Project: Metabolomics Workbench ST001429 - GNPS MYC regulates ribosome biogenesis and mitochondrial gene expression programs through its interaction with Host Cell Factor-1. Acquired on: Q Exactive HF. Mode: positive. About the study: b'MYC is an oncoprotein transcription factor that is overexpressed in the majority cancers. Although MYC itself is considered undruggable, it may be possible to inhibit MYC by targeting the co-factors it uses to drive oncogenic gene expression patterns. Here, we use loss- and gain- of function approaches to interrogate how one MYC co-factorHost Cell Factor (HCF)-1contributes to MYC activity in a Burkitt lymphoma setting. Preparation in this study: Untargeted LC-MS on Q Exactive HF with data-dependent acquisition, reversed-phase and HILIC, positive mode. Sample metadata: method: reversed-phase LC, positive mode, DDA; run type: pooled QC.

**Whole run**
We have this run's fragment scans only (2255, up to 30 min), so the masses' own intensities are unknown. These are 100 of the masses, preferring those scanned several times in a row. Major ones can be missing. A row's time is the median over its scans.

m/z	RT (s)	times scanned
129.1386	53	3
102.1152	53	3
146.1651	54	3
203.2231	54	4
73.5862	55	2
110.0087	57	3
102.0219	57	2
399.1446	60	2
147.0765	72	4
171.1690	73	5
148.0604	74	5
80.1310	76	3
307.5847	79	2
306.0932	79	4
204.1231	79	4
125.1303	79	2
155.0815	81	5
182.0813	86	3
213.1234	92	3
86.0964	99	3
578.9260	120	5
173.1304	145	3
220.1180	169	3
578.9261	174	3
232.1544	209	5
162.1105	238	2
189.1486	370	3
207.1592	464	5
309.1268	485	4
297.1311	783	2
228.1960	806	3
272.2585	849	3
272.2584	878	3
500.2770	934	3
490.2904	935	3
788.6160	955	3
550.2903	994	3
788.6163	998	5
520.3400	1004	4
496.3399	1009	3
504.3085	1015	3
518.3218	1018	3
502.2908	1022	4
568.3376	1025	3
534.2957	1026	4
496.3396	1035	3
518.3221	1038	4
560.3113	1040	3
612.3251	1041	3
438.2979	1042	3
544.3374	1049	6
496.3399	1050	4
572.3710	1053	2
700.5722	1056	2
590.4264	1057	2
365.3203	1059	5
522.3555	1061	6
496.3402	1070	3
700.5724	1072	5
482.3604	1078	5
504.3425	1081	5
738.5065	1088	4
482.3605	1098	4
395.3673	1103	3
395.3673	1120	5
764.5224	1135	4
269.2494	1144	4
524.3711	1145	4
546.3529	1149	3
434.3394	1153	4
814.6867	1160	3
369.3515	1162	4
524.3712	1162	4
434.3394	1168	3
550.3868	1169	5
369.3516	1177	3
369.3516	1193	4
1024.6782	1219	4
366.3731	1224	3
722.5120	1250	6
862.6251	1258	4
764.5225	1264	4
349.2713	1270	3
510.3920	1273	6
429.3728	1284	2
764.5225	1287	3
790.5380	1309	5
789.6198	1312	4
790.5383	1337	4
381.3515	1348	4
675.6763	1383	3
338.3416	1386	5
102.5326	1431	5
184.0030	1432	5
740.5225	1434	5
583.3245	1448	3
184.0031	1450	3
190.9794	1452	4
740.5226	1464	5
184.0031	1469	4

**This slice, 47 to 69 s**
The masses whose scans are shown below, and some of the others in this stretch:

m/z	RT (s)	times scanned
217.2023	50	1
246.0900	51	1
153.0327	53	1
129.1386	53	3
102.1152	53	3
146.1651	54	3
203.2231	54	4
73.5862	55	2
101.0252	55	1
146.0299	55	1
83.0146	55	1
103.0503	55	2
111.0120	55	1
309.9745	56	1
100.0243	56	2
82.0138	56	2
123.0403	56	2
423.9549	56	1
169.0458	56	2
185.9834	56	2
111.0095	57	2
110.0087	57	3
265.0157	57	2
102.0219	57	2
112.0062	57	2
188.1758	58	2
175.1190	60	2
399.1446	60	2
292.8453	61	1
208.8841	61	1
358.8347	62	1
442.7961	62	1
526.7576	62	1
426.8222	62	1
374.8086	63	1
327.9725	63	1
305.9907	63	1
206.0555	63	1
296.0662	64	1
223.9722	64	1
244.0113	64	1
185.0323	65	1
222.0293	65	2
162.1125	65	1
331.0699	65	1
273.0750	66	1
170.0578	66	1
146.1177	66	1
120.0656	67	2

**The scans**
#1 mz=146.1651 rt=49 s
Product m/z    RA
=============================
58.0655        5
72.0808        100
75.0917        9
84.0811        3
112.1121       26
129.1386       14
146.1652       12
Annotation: spermidine, C7H19N3, [M+H]+, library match (level 2). SMILES NCCCCNCCCN. Belongs to Organic nitrogen compounds / Organonitrogen compounds.
Fragment ions:
58.0655: C3H8N+
72.0808: C4H10N+
75.0917: C3H11N2+
129.1386: C7H17N2+
146.1652: C7H20N3+ precursor

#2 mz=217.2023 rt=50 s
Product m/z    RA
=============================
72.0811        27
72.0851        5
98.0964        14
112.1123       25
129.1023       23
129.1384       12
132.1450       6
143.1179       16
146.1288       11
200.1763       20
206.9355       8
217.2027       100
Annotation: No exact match. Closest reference: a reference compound, CCCC(=O)NCCCCNCCCN ([M+H]+ 216.2070), shifted by +0.9952 (+N -CH). Likely C10H24N4O, observed as [M+H]+. The formula is firmer than the structure.
Fragment ions:
72.0811: C4H10N+
112.1123: C7H14N+
129.1023: C6H13N2O+
129.1384: C7H17N2+
143.1179: C7H15N2O+
146.1288: C6H16N3O+
200.1763: C10H22N3O+
217.2027: C10H25N4O+ precursor

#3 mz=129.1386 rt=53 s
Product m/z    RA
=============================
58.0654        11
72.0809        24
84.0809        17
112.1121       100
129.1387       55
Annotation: Appears at about the same time as scan 1, and the two masses fit one molecule, C7H19N3, as [M+H]+ there and [M+H-NH3]+ here. The ion is then C7H17N2+.
Fragment ions:
58.0654: C3H8N+
72.0809: C4H10N+
84.0809: C5H10N+
112.1121: C7H14N+
129.1387: C7H17N2+ precursor

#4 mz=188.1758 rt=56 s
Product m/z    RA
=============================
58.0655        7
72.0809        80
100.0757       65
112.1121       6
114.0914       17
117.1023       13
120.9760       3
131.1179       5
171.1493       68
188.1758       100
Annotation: C9H21N3O, seen as [M+H]+; assigned to N8-Acetylspermidine, CC(=O)NCCCCNCCCN. (p = 0.94). Likely class: Carboximidic acids and derivatives.
Fragment ions:
58.0655: C3H8N+
72.0809: C4H10N+
100.0757: C5H10NO+
112.1121: C7H14N+
114.0914: C6H12NO+
117.1023: C5H13N2O+
131.1179: C6H15N2O+
171.1493: C9H19N2O+
188.1758: C9H22N3O+ precursor
Possible structures for C9H21N3O [M+H]+ (probability):
0.94 N8-Acetylspermidine, CC(=O)NCCCCNCCCN
0.06 other

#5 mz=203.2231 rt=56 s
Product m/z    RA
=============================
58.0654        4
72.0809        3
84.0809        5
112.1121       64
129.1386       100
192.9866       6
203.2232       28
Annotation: Neutral formula C10H26N4 ([M+H]+); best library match Spermine, SMILES C(CCNCCCN)CNCCCN. Stereochemistry is not determined. (Organic nitrogen compounds > Organonitrogen compounds).
Fragment ions:
58.0654: C3H8N+
72.0809: C4H10N+
84.0809: C5H10N+
129.1386: C7H17N2+
203.2232: C10H27N4+ precursor

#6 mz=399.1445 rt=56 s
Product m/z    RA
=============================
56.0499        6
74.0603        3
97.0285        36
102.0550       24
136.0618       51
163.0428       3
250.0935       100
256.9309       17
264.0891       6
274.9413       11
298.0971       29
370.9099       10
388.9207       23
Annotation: S-adenosyl-L-methionine, C15H22N6O5S, [M+H]+, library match (level 2). SMILES C[S+](CCC(N)C(=O)[O-])CC1OC(n2cnc3c(N)ncnc32)C(O)C1O. (Nucleosides, nucleotides, and analogues / 5-deoxyribonucleosides).
Fragment ions:
56.0499: C3H6N+
74.0603: C3H8NO+
97.0285: C5H5O2+
102.0550: C4H8NO2+
136.0618: C5H6N5+ protonated adenine
163.0428: C6H11O3S+
250.0935: C10H12N5O3+
298.0971: C11H16N5O3S+

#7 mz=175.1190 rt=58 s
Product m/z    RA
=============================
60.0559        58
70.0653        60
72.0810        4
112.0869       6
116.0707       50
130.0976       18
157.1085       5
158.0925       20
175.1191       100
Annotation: [M+H]+ of Arginine (C6H14N4O2); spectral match. N=C(N)NCCCC(N)C(=O)O.
Fragment ions:
70.0653: C4H8N+
72.0810: C4H10N+
112.0869: C5H10N3+
116.0707: C5H10NO2+
130.0976: C5H12N3O+
157.1085: C6H13N4O+
158.0925: C6H12N3O2+
175.1191: C6H15N4O2+ precursor

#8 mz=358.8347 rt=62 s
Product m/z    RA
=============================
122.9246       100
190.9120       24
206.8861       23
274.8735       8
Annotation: Likely inorganic or metal-containing ion. (p = 0.80)

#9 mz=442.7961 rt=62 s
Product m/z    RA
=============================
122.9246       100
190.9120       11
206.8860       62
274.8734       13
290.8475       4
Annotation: Likely inorganic or metal-containing ion. (p = 0.80)

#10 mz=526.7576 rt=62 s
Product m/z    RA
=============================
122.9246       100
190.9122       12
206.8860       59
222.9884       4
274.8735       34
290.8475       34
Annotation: Likely inorganic or metal-containing ion. (p = 0.80)

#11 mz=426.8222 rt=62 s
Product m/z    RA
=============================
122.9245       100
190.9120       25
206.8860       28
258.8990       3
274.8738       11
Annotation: Likely inorganic or metal-containing ion. (p = 0.80)

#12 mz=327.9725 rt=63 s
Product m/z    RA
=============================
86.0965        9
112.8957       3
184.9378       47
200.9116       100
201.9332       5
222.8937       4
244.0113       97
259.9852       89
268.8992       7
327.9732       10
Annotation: Likely inorganic or metal-containing ion. (p = 0.80)

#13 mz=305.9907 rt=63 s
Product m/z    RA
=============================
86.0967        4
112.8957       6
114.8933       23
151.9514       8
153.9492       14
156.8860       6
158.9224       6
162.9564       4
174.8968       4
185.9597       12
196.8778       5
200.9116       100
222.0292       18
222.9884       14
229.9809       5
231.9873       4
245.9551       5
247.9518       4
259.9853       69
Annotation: Likely inorganic or metal-containing ion. (p = 0.80)

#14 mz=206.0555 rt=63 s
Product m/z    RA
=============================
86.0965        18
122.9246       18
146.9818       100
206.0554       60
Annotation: [M+Na]+ of C5H14NO4P, probably Phosphocholine, C[N+](C)(C)CCOP(=O)([O-])O. (p = 0.88). Likely class: Organic phosphoric acids and derivatives.
Fragment ions:
86.0965: C5H12N+
146.9818: C2H5NaO4P+
206.0554: C5H14NNaO4P+ precursor
Possible structures for C5H14NO4P [M+Na]+ (probability):
0.88 Phosphocholine, C[N+](C)(C)CCOP(=O)([O-])O
0.12 other

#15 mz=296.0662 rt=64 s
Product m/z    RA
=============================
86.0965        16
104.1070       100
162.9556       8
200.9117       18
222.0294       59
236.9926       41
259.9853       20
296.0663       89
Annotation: [M+K]+ of C8H20NO6P, probably Glycero-3-phosphocholine, C[N+](C)(C)CCOP(=O)([O-])OCC(O)CO. (p = 0.82). Likely class: Glycerophospholipids.
Fragment ions:
86.0965: C5H12N+
104.1070: C5H14NO+ choline
162.9556: C2H5KO4P+
222.0294: C5H14KNO4P+
236.9926: C5H11KO6P+
296.0663: C8H20KNO6P+ precursor
Possible structures for C8H20NO6P [M+K]+ (probability):
0.82 Glycero-3-phosphocholine, C[N+](C)(C)CCOP(=O)([O-])OCC(O)CO
0.18 other

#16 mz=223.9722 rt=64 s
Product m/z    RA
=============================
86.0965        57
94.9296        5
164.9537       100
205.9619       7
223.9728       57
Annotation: Likely inorganic or metal-containing ion. (p = 0.80)

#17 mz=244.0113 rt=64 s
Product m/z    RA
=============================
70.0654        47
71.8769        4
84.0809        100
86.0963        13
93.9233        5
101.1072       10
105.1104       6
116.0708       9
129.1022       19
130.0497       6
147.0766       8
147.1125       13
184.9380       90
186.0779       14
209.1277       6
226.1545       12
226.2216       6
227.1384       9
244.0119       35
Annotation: Ion formula C5H13KNNaO4P+; adduct and structure open. This ion alone may not settle the call. (p = 0.97).
Fragment ions:
70.0654: C4H8N+
84.0809: C5H10N+
86.0963: C5H12N+
184.9380: C2H4KNaO4P+
244.0119: C5H13KNNaO4P+ precursor

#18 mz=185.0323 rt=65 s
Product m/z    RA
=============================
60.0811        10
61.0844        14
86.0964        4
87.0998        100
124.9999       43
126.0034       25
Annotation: Ion formula C5H10KN2O3+; adduct and structure open. This ion alone may not settle the call.

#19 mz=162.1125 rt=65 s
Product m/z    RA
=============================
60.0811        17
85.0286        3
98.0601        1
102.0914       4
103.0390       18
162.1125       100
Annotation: Ion formula C7H16NO3+; adduct and structure open. (p = 1.00).
Fragment ions:
60.0811: C3H10N+
85.0286: C4H5O2+
98.0601: C5H8NO+
102.0914: C5H12NO+
103.0390: C4H7O3+
162.1125: C7H16NO3+ precursor

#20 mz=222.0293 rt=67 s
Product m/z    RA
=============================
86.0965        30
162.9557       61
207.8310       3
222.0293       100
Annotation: Appears at about the same time as scan 14, and the two masses fit one molecule, C5H14NO4P, as [M+Na]+ there and [M+K]+ here. [M+K]+ of C5H14NO4P, probably Phosphocholine, C[N+](C)(C)CCOP(=O)([O-])O. A better scan would help confirm this. (p = 0.86).
Fragment ions:
86.0965: C5H12N+
162.9557: C2H5KO4P+
222.0293: C5H14KNO4P+ precursor
Possible structures for C5H14NO4P [M+K]+ (probability):
0.86 Phosphocholine, C[N+](C)(C)CCOP(=O)([O-])O
0.14 other

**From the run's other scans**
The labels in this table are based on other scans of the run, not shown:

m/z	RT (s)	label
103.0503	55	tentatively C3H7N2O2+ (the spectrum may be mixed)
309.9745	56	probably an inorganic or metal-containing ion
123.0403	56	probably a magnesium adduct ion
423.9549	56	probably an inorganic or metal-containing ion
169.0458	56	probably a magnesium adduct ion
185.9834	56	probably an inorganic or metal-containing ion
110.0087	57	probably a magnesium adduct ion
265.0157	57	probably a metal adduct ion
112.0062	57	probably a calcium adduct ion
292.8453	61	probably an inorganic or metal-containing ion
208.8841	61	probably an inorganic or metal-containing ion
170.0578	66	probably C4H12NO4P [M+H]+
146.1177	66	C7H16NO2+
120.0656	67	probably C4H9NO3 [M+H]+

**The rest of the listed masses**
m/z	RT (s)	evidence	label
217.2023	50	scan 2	probably C10H24N4O [M+H]+
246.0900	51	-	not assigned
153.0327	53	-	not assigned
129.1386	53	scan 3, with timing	probably [M+H-NH3]+ of the molecule that gives 146.1651 (putatively spermidine)
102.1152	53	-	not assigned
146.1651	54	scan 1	putatively spermidine, C7H19N3 [M+H]+
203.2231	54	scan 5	putatively Spermine, C10H26N4 [M+H]+
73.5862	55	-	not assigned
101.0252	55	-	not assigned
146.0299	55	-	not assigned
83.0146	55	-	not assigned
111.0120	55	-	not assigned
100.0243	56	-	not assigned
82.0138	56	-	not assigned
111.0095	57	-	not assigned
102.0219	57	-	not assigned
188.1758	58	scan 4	N8-Acetylspermidine, C9H21N3O [M+H]+
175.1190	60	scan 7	putatively Arginine, C6H14N4O2 [M+H]+
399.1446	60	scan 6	putatively S-adenosyl-L-methionine, C15H22N6O5S [M+H]+
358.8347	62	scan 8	probably an inorganic or metal-containing ion
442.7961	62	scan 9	probably an inorganic or metal-containing ion
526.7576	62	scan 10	probably an inorganic or metal-containing ion
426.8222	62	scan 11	probably an inorganic or metal-containing ion
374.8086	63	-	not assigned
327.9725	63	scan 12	probably an inorganic or metal-containing ion
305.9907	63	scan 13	probably an inorganic or metal-containing ion
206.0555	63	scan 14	likely Phosphocholine, C5H14NO4P [M+Na]+
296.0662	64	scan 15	likely Glycero-3-phosphocholine, C8H20NO6P [M+K]+
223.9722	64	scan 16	probably an inorganic or metal-containing ion
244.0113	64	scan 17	probably C5H13KNNaO4P+
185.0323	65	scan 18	probably C5H10KN2O3+
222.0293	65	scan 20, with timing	probably [M+K]+ of the molecule that gives 206.0555 (likely Phosphocholine)
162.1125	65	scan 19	C7H16NO3+
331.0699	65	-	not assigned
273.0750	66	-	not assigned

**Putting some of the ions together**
- At 54 s, 2 masses probably come from one molecule, putatively spermidine (C7H19N3): 146.1651 [M+H]+ and 129.1386 [M+H-NH3]+.
- At 63 s, 2 masses probably come from one molecule, likely Phosphocholine (C5H14NO4P): 206.0555 [M+Na]+ and 222.0293 [M+K]+.